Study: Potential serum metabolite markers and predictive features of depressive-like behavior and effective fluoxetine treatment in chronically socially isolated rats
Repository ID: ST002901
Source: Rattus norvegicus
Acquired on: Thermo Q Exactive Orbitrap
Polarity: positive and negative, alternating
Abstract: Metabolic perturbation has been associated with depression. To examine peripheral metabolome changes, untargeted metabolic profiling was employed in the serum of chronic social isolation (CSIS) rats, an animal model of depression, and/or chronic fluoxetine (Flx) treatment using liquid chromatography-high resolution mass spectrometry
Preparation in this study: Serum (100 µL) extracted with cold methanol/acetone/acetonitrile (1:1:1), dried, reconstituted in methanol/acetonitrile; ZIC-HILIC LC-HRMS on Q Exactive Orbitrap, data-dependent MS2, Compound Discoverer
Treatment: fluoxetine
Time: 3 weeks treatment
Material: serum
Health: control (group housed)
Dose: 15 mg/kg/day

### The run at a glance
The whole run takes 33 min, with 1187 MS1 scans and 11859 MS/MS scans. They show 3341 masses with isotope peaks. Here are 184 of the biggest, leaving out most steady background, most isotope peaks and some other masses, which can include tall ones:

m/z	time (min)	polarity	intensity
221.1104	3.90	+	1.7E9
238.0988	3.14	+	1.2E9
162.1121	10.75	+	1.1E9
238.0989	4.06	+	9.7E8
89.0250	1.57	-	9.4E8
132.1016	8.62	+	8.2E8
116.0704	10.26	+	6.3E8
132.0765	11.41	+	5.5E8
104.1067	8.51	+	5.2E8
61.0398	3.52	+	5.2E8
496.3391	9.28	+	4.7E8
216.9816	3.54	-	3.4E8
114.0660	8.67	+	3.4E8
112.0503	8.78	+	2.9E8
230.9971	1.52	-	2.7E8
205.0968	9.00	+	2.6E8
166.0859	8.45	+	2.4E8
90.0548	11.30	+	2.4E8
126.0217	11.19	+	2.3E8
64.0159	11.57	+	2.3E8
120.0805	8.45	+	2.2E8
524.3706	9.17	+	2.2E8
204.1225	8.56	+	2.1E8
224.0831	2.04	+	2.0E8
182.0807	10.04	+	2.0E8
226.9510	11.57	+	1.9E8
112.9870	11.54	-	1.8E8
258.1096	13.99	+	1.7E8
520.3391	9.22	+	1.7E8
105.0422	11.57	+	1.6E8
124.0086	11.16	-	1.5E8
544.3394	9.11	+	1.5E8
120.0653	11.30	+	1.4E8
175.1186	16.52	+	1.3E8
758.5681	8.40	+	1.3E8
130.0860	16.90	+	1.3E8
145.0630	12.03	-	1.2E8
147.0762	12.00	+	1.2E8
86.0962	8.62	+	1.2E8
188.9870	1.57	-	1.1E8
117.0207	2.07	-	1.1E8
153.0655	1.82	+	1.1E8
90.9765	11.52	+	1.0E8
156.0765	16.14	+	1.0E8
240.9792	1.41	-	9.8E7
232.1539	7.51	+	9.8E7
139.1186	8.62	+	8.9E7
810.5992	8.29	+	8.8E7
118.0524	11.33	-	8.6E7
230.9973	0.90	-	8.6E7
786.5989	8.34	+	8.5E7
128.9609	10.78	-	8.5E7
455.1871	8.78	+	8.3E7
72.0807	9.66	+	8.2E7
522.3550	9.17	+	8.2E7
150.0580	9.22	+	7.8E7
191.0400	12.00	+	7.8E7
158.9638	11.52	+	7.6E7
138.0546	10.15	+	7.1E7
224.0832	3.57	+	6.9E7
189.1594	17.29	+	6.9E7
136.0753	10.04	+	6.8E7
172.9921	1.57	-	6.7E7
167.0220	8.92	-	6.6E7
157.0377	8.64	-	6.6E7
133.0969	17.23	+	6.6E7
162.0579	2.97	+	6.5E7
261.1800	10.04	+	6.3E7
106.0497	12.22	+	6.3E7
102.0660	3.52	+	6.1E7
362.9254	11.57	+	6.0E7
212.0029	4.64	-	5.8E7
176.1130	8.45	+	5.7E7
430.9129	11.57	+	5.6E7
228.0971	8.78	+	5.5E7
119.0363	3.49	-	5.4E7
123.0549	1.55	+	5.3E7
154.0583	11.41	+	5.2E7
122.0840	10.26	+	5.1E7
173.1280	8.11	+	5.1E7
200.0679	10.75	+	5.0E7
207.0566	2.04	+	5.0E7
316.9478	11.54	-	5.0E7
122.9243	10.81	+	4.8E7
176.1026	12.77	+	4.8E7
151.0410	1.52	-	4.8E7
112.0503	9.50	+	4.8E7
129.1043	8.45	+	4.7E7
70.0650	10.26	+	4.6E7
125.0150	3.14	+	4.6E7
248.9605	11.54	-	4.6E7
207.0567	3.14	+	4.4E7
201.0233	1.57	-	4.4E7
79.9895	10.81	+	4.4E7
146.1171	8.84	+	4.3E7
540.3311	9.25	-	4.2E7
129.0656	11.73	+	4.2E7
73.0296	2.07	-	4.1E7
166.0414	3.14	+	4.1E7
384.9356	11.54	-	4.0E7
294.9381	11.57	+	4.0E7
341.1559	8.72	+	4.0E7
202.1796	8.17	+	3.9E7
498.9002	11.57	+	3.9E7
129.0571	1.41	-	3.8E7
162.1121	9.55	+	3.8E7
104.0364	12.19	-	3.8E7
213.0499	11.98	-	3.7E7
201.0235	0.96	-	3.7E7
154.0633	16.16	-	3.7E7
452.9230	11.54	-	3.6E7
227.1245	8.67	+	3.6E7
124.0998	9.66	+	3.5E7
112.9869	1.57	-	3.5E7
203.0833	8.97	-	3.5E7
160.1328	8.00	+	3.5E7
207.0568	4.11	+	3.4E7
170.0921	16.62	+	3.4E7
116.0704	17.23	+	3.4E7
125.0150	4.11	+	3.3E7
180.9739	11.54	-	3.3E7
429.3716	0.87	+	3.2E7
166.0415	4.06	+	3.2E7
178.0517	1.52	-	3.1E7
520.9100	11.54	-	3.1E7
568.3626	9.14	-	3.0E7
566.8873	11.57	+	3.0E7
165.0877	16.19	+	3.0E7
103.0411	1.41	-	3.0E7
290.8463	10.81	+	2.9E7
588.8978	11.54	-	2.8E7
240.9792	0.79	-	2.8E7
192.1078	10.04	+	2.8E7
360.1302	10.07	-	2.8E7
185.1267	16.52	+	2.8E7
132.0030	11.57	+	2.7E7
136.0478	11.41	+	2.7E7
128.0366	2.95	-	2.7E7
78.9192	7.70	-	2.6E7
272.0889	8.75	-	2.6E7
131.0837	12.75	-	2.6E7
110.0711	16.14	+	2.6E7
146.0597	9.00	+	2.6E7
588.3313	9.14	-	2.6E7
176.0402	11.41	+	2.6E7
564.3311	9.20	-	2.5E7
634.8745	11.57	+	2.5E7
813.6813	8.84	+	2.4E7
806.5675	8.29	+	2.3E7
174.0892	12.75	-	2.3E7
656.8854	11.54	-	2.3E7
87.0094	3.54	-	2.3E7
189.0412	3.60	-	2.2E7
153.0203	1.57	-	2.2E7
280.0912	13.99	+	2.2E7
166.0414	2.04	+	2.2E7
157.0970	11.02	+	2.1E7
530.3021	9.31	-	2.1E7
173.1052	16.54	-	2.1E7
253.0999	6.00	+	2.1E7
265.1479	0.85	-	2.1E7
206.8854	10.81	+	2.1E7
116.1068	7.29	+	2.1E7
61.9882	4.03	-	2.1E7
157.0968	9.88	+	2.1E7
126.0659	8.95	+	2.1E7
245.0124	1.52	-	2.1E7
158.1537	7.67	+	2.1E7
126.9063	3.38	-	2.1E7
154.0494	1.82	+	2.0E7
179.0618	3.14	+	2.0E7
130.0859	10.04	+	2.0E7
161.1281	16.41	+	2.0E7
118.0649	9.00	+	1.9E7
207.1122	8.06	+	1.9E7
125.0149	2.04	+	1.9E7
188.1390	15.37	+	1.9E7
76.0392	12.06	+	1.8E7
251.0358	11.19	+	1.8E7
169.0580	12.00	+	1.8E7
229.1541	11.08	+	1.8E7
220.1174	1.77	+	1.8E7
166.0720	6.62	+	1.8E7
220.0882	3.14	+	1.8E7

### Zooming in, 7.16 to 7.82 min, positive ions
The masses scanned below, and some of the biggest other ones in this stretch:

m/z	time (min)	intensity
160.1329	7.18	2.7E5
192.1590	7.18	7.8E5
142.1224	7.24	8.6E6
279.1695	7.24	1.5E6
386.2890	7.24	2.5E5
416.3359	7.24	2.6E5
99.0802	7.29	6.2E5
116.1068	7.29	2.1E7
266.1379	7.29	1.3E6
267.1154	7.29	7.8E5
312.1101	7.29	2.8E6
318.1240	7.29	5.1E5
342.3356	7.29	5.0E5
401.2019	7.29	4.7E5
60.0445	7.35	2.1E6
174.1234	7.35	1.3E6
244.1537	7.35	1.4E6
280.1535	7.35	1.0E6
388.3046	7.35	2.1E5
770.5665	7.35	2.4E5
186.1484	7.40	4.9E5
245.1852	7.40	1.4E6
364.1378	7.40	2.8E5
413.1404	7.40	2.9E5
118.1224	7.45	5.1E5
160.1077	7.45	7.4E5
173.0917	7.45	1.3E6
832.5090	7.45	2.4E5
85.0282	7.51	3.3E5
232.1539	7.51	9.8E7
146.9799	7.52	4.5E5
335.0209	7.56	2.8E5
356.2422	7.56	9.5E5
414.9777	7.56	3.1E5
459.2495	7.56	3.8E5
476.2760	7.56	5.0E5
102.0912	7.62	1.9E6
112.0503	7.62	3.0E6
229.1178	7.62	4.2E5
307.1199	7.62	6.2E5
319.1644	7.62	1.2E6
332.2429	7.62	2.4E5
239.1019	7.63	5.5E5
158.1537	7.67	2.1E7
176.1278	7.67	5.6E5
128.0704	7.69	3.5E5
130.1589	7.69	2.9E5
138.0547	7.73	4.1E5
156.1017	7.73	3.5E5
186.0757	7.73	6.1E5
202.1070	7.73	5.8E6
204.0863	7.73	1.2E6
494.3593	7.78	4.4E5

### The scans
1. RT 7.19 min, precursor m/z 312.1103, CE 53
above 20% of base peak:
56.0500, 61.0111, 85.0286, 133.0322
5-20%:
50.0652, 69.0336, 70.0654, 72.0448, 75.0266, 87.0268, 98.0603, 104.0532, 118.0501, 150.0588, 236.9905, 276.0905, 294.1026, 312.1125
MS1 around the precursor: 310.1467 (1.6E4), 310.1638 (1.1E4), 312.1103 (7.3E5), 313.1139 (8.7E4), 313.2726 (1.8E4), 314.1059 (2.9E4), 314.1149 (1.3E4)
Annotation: Ion C11H22NO7S+, likely [M+H]+ of C11H21NO7S; structure open. (p = 0.96).
Assigned peaks: 56.0500 C3H6N+; 61.0111 C2H5S+; 69.0336 C4H5O+; 70.0654 C4H8N+; 72.0448 C3H6NO+; 75.0266 C3H7S+; 85.0286 C4H5O2+; 87.0268 C4H7S+; 98.0603 C5H8NO+; 104.0532 C4H10NS+; 118.0501 C4H8NO3+; 133.0322 C5H9O2S+; 150.0588 C5H12NO2S+; 276.0905 C11H18NO5S+; 312.1125 precursor

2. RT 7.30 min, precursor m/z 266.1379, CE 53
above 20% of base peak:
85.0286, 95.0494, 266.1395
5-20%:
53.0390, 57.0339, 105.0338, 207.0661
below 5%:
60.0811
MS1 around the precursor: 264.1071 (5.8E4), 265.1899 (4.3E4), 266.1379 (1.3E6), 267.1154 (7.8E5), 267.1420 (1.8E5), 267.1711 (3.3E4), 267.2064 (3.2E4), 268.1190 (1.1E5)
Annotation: The ion is C14H20NO4+. (p = 1.00).
Assigned peaks: 53.0390 C4H5+; 57.0339 C3H5O+; 60.0811 C3H10N+; 85.0286 C4H5O2+; 95.0494 C6H7O+; 105.0338 C7H5O+; 207.0661 C11H11O4+; 266.1395 precursor

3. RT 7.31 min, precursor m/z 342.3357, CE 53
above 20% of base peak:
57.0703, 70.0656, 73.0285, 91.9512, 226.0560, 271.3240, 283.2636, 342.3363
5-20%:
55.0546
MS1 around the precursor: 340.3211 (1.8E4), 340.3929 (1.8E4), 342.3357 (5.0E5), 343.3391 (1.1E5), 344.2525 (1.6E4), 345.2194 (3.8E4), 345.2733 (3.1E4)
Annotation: [M]+ of C21H44NO2; a weak lead is hexadecanoylcholine, CCCCCCCCCCCCCCCC(=O)OCC[N+](C)(C)C or something close to it. (p = 0.51).
Assigned peaks: 55.0546 C4H7+; 57.0703 C4H9+; 70.0656 C4H8N+; 73.0285 C3H5O2+; 283.2636 C18H35O2+; 342.3363 precursor
Possible structures for C21H44NO2 [M]+ (probability): 0.39 hexadecanoylcholine, CCCCCCCCCCCCCCCC(=O)OCC[N+](C)(C)C; 0.61 not listed

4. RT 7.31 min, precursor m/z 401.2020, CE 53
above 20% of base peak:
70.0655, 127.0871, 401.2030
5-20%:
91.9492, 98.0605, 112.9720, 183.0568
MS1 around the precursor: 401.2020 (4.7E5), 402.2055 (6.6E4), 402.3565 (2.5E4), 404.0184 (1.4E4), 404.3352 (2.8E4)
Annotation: Formula candidates: C17H29N4O7+, score 0.41.

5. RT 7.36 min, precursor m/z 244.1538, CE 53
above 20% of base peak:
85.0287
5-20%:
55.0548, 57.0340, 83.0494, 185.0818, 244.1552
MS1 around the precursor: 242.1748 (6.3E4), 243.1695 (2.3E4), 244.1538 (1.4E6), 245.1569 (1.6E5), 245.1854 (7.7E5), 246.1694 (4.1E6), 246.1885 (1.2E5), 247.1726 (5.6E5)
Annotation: [M]+ of CAR 5:1, C12H22NO4; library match, given at the level the spectrum supports. (acylcarnitine).
Assigned peaks: 55.0548 C4H7+; 57.0340 C3H5O+; 83.0494 C5H7O+; 85.0287 C4H5O2+; 244.1552 precursor

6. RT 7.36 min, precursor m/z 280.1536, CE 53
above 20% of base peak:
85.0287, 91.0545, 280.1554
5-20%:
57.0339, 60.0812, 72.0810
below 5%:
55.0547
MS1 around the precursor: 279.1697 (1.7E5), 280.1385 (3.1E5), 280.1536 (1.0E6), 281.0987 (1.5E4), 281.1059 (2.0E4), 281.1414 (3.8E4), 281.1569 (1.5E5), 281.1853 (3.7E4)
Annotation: The ion is C15H22NO4+. (p = 1.00). Likely class: Fatty Acyls.
Assigned peaks: 55.0547 C4H7+; 57.0339 C3H5O+; 60.0812 C3H10N+; 72.0810 C4H10N+; 85.0287 C4H5O2+; 91.0545 C7H7+; 280.1554 precursor

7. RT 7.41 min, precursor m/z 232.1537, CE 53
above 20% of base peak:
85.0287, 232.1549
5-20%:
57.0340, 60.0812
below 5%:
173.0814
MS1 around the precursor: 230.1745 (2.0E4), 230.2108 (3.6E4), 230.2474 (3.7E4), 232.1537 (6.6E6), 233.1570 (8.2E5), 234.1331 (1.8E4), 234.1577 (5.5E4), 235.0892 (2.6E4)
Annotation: Lipid CAR 4:0 (C11H22NO4, [M]+), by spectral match. Class: acylcarnitine.
Assigned peaks: 57.0340 C3H5O+; 60.0812 C3H10N+; 85.0287 C4H5O2+; 173.0814 C8H13O4+; 232.1549 precursor

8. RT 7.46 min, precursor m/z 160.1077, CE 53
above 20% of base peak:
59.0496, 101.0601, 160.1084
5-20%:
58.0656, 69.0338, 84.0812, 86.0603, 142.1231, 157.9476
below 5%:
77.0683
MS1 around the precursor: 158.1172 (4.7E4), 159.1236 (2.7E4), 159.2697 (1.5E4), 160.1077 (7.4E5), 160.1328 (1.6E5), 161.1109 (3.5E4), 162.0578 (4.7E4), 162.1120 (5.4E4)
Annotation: Ion C6H14N3O2+, likely [M+H]+ of C6H13N3O2; structure open. (p = 0.98). Likely class: Carboxylic acids and derivatives.
Assigned peaks: 58.0656 C3H8N+; 59.0496 C3H7O+; 69.0338 C4H5O+; 84.0812 C5H10N+; 86.0603 C4H8NO+; 101.0601 C5H9O2+; 160.1084 precursor
Possible structures for C6H13N3O2 [M+H]+ (probability): 0.49 Guanidinobutyric acid methyl ester, COC(=O)CCCNC(=N)N; 0.51 not listed

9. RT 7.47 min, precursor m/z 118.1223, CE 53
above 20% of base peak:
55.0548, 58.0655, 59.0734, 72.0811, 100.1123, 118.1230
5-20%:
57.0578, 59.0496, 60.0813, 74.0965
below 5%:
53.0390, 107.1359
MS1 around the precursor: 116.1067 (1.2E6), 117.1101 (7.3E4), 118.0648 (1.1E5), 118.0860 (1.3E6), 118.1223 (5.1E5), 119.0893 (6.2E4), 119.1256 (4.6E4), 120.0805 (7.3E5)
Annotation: [M+H]+ of C6H15NO, probably N,N-Diethylethanolamine, CCN(CC)CCO. (p = 0.78) Likely class: Organonitrogen compounds. The spectrum may be mixed.
Assigned peaks: 53.0390 C4H5+; 55.0548 C4H7+; 58.0655 C3H8N+; 59.0496 C3H7O+; 60.0813 C3H10N+; 72.0811 C4H10N+; 74.0965 C4H12N+; 100.1123 C6H14N+; 118.1230 precursor
Possible structures for C6H15NO [M+H]+ (probability): 0.78 N,N-Diethylethanolamine, CCN(CC)CCO; 0.22 not listed

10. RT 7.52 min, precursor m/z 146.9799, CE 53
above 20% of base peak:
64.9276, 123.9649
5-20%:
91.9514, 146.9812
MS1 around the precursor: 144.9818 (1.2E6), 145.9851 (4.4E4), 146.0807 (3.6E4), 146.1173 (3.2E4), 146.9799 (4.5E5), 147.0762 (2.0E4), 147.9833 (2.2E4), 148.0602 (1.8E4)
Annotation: Reads as inorganic or metal-containing ion. (p = 0.80)

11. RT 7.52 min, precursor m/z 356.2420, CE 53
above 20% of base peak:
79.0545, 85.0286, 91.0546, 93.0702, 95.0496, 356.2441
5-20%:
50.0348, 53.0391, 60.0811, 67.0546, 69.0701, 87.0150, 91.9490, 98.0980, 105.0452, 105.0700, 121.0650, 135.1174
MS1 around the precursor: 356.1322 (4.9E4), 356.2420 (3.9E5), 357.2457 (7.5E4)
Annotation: Level 3: CAR 12:2;O | C19H33NO5 | [M+H]+.
Assigned peaks: 53.0391 C4H5+; 60.0811 C3H10N+; 67.0546 C5H7+; 69.0701 C5H9+; 79.0545 C6H7+; 85.0286 C4H5O2+; 91.0546 C7H7+; 93.0702 C7H9+; 95.0496 C6H7O+; 105.0700 C8H9+; 121.0650 C8H9O+; 135.1174 C10H15+; 356.2441 precursor

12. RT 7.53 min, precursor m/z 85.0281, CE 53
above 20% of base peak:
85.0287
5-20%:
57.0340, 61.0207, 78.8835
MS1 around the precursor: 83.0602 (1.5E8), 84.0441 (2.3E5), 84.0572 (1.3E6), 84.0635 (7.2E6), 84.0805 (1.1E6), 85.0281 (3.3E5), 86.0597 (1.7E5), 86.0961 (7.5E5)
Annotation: Comes out with scan 7, whose fragments include this mass, so it may be a piece formed before the scan. From this scan alone: The ion is C4H5O2+. May be an in-source fragment. (p = 0.92).
Assigned peaks: 57.0340 C3H5O+; 85.0287 precursor

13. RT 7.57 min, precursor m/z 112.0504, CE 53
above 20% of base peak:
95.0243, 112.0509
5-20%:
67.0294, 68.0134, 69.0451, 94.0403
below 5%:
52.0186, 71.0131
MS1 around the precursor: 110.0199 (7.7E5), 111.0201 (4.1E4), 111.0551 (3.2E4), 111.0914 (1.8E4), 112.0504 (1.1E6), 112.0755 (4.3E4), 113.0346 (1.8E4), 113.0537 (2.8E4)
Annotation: C4H5N3O, seen as [M+H]+. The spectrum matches Cytosine, Nc1ccnc(=O)[nH]1 (MSI level 2). Belongs to Diazines.
Assigned peaks: 52.0186 C3H2N+; 67.0294 C3H3N2+; 68.0134 C3H2NO+; 69.0451 C3H5N2+; 94.0403 C4H4N3+; 95.0243 C4H3N2O+; 112.0509 precursor

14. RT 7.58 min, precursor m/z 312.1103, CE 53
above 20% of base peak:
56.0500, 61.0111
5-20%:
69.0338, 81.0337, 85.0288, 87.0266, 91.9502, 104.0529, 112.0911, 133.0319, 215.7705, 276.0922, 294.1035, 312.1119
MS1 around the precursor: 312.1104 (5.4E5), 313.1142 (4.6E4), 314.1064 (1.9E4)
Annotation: Ion C11H22NO7S+, likely [M+H]+ of C11H21NO7S; structure open. (p = 0.94).
Assigned peaks: 56.0500 C3H6N+; 61.0111 C2H5S+; 69.0338 C4H5O+; 81.0337 C5H5O+; 85.0288 C4H5O2+; 87.0266 C4H7S+; 104.0529 C4H10NS+; 133.0319 C5H9O2S+; 312.1119 precursor

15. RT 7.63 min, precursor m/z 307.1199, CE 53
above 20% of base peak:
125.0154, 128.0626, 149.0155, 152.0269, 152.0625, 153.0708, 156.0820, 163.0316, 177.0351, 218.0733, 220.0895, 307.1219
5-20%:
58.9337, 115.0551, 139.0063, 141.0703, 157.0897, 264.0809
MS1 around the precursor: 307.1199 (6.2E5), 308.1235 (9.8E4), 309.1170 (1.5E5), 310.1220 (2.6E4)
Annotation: Formula candidates: C16H20ClN2O2+, score 0.66; C15H20N2O3P+, score 0.09. If right, neutral C16H19ClN2O2, [M+H]+. Under C16H20ClN2O2+: fragment formulas: 220.0895 C13H15ClN+, 218.0733 C13H13ClN+, 163.0316 C10H8Cl+, 156.0820 C11H10N+, 153.0708 C12H9+, 152.0269 C8H7ClN+, 149.0155 C9H6Cl+, 141.0703 C11H9+, 139.0063 C6H4ClN2+, 125.0154 C7H6Cl+, 115.0551 C9H7+.

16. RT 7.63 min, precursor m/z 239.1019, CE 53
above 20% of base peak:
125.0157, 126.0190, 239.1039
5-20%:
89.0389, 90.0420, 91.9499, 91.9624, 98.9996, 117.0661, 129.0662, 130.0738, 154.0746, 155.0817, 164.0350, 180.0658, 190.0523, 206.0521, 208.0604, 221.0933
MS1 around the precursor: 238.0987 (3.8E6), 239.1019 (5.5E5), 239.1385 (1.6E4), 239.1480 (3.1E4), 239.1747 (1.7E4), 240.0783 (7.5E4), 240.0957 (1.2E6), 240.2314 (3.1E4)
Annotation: The ion is C13H17ClNO+. What was isolated is the M+1 isotope of that ion.

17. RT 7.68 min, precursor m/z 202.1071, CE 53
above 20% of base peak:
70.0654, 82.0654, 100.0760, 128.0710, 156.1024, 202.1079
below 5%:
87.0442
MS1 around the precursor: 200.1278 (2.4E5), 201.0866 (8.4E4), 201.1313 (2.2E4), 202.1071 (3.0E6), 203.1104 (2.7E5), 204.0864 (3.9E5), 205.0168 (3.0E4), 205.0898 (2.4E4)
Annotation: The ion is C9H16NO4+. (p = 1.00). Likely class: Carboxylic acids and derivatives.
Assigned peaks: 70.0654 C4H8N+; 82.0654 C5H8N+; 87.0442 C4H7O2+; 100.0760 C5H10NO+; 128.0710 C6H10NO2+; 156.1024 C8H14NO2+; 202.1079 precursor

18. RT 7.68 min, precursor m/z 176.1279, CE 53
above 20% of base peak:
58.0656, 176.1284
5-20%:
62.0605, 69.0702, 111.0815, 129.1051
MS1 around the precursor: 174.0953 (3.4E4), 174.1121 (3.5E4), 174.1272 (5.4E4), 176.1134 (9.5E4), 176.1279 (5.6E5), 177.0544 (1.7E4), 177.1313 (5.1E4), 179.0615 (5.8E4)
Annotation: The ion is C8H18NO3+. (p = 0.93).
Assigned peaks: 58.0656 C3H8N+; 62.0605 C2H8NO+; 69.0702 C5H9+; 111.0815 C7H11O+; 176.1284 precursor
Possible structures for C8H17NO3 [M+H]+ (probability): 0.15 C[N+](C)([O-])CCCCCC(=O)O (in silico); 0.07 2-aminoethyl 6-hydroxyhexanoate, NCCOC(=O)CCCCCO; 0.78 not listed

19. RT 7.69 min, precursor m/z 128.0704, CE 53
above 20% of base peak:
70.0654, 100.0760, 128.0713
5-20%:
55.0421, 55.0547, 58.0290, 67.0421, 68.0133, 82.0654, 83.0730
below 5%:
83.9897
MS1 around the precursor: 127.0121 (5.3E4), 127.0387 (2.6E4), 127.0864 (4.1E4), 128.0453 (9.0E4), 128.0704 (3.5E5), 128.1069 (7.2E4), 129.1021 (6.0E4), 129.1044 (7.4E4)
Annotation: The ion is C6H10NO2+. May be an in-source fragment. (p = 0.99).
Assigned peaks: 55.0547 C4H7+; 58.0290 C2H4NO+; 68.0133 C3H2NO+; 70.0654 C4H8N+; 82.0654 C5H8N+; 100.0760 C5H10NO+; 128.0713 precursor

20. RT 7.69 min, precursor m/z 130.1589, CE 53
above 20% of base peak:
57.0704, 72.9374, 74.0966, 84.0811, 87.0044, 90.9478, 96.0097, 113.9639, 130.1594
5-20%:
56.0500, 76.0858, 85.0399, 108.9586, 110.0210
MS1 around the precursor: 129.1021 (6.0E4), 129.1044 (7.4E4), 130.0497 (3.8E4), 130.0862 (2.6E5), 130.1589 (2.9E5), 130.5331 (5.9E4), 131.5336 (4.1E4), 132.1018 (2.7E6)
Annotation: The ion is C8H20N+. A better scan would help confirm this. Much of the strong signal is not assigned to this ion. The spectrum may be mixed.

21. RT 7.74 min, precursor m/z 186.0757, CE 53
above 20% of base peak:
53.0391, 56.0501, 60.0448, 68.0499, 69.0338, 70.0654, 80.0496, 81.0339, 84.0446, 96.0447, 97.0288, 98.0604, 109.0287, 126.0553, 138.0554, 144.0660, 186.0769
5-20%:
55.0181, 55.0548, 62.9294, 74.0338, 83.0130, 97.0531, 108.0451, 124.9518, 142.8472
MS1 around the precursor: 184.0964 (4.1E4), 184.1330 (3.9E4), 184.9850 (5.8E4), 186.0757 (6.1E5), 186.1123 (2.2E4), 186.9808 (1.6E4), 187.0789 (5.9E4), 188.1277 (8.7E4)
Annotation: The ion is C8H12NO4+. (p = 1.00).
Assigned peaks: 53.0391 C4H5+; 55.0181 C3H3O+; 55.0548 C4H7+; 56.0501 C3H6N+; 60.0448 C2H6NO+; 68.0499 C4H6N+; 69.0338 C4H5O+; 70.0654 C4H8N+; 80.0496 C5H6N+; 81.0339 C5H5O+; 83.0130 C4H3O2+; 84.0446 C4H6NO+; 96.0447 C5H6NO+; 97.0288 C5H5O2+; 98.0604 C5H8NO+; 108.0451 C6H6NO+; 109.0287 C6H5O2+; 126.0553 C6H8NO2+; 138.0554 C7H8NO2+; 144.0660 C6H10NO3+; 186.0769 precursor

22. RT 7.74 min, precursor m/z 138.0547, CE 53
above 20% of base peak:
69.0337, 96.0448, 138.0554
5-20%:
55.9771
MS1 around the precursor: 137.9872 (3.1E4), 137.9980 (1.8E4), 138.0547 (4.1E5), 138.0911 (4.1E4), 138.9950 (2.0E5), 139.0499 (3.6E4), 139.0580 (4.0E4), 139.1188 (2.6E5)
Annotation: Appears at about the same time as scan 21, whose fragments include this mass, so it may be a piece broken off in the ion source. Going by this scan only: The ion is C7H8NO2+. (p = 0.98).
Assigned peaks: 69.0337 C4H5O+; 96.0448 C5H6NO+; 138.0554 precursor

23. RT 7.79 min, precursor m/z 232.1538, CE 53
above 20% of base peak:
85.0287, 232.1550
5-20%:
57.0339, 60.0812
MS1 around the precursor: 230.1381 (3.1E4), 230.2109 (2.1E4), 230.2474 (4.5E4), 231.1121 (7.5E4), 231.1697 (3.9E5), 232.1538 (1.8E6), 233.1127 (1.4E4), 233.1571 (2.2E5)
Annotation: The ion is C11H22NO4+. (p = 1.00). Likely class: Fatty Acyls.
Assigned peaks: 57.0339 C3H5O+; 60.0812 C3H10N+; 85.0287 C4H5O2+; 232.1550 precursor

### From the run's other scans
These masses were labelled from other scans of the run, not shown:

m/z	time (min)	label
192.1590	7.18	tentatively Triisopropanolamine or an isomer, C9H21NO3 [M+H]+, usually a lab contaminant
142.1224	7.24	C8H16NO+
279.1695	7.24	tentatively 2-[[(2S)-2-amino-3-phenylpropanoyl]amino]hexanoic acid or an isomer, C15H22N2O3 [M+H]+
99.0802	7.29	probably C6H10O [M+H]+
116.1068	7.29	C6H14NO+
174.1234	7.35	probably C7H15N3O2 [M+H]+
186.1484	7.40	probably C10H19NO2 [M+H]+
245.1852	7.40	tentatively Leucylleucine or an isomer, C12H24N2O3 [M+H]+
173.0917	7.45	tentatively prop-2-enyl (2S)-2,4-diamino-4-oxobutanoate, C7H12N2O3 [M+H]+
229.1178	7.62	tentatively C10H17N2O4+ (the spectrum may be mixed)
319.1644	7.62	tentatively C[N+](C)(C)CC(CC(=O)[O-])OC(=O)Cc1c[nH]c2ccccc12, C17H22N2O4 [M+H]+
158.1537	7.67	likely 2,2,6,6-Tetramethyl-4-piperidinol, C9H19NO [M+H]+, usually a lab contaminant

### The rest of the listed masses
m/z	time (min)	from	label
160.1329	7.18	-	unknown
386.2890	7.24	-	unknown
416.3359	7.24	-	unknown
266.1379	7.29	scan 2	C14H20NO4+
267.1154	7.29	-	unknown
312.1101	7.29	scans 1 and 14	probably C11H21NO7S [M+H]+
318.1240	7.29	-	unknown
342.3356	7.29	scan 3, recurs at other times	tentatively hexadecanoylcholine or an isomer, C21H44NO2 [M]+ (perhaps background, or a peak's tail)
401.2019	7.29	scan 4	unknown
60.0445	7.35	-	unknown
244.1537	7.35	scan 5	putatively CAR 5:1, C12H22NO4 [M]+
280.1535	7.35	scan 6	C15H22NO4+
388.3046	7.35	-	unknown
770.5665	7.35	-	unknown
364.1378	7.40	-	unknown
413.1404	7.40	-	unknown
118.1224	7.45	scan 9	likely N,N-Diethylethanolamine, C6H15NO [M+H]+ (the spectrum may be mixed), usually a lab contaminant
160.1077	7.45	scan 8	probably C6H13N3O2 [M+H]+
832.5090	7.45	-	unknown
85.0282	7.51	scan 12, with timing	C4H5O2+, probably an in-source fragment of the molecule that gives 232.1539 (putatively CAR 4:0)
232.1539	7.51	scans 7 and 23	putatively CAR 4:0, C11H22NO4 [M]+
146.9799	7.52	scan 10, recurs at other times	probably an inorganic or metal-containing ion (perhaps background, or a peak's tail)
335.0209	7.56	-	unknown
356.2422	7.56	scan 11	CAR 12:2;O, C19H33NO5 [M+H]+
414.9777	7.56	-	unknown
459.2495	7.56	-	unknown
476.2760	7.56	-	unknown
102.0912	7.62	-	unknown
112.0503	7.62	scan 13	putatively Cytosine, C4H5N3O [M+H]+
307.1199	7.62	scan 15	unknown
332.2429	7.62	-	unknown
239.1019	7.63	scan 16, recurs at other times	perhaps an isotope peak of C13H17ClNO+ (perhaps background, or a peak's tail)
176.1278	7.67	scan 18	C8H18NO3+
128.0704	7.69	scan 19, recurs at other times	C6H10NO2+ (perhaps background, or a peak's tail)
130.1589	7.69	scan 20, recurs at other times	probably C8H20N+ (the spectrum may be mixed) (perhaps background, or a peak's tail)
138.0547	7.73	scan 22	C7H8NO2+
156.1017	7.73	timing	probably an in-source fragment of the molecule that gives 202.1070 (C9H16NO4+)
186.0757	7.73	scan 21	C8H12NO4+
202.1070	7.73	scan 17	C9H16NO4+
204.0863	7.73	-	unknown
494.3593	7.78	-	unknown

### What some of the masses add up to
- At 7.51 min, 2 masses probably come from one molecule, putatively CAR 4:0 (C11H22NO4): 232.1539 [M]+ and 85.0282 fragment.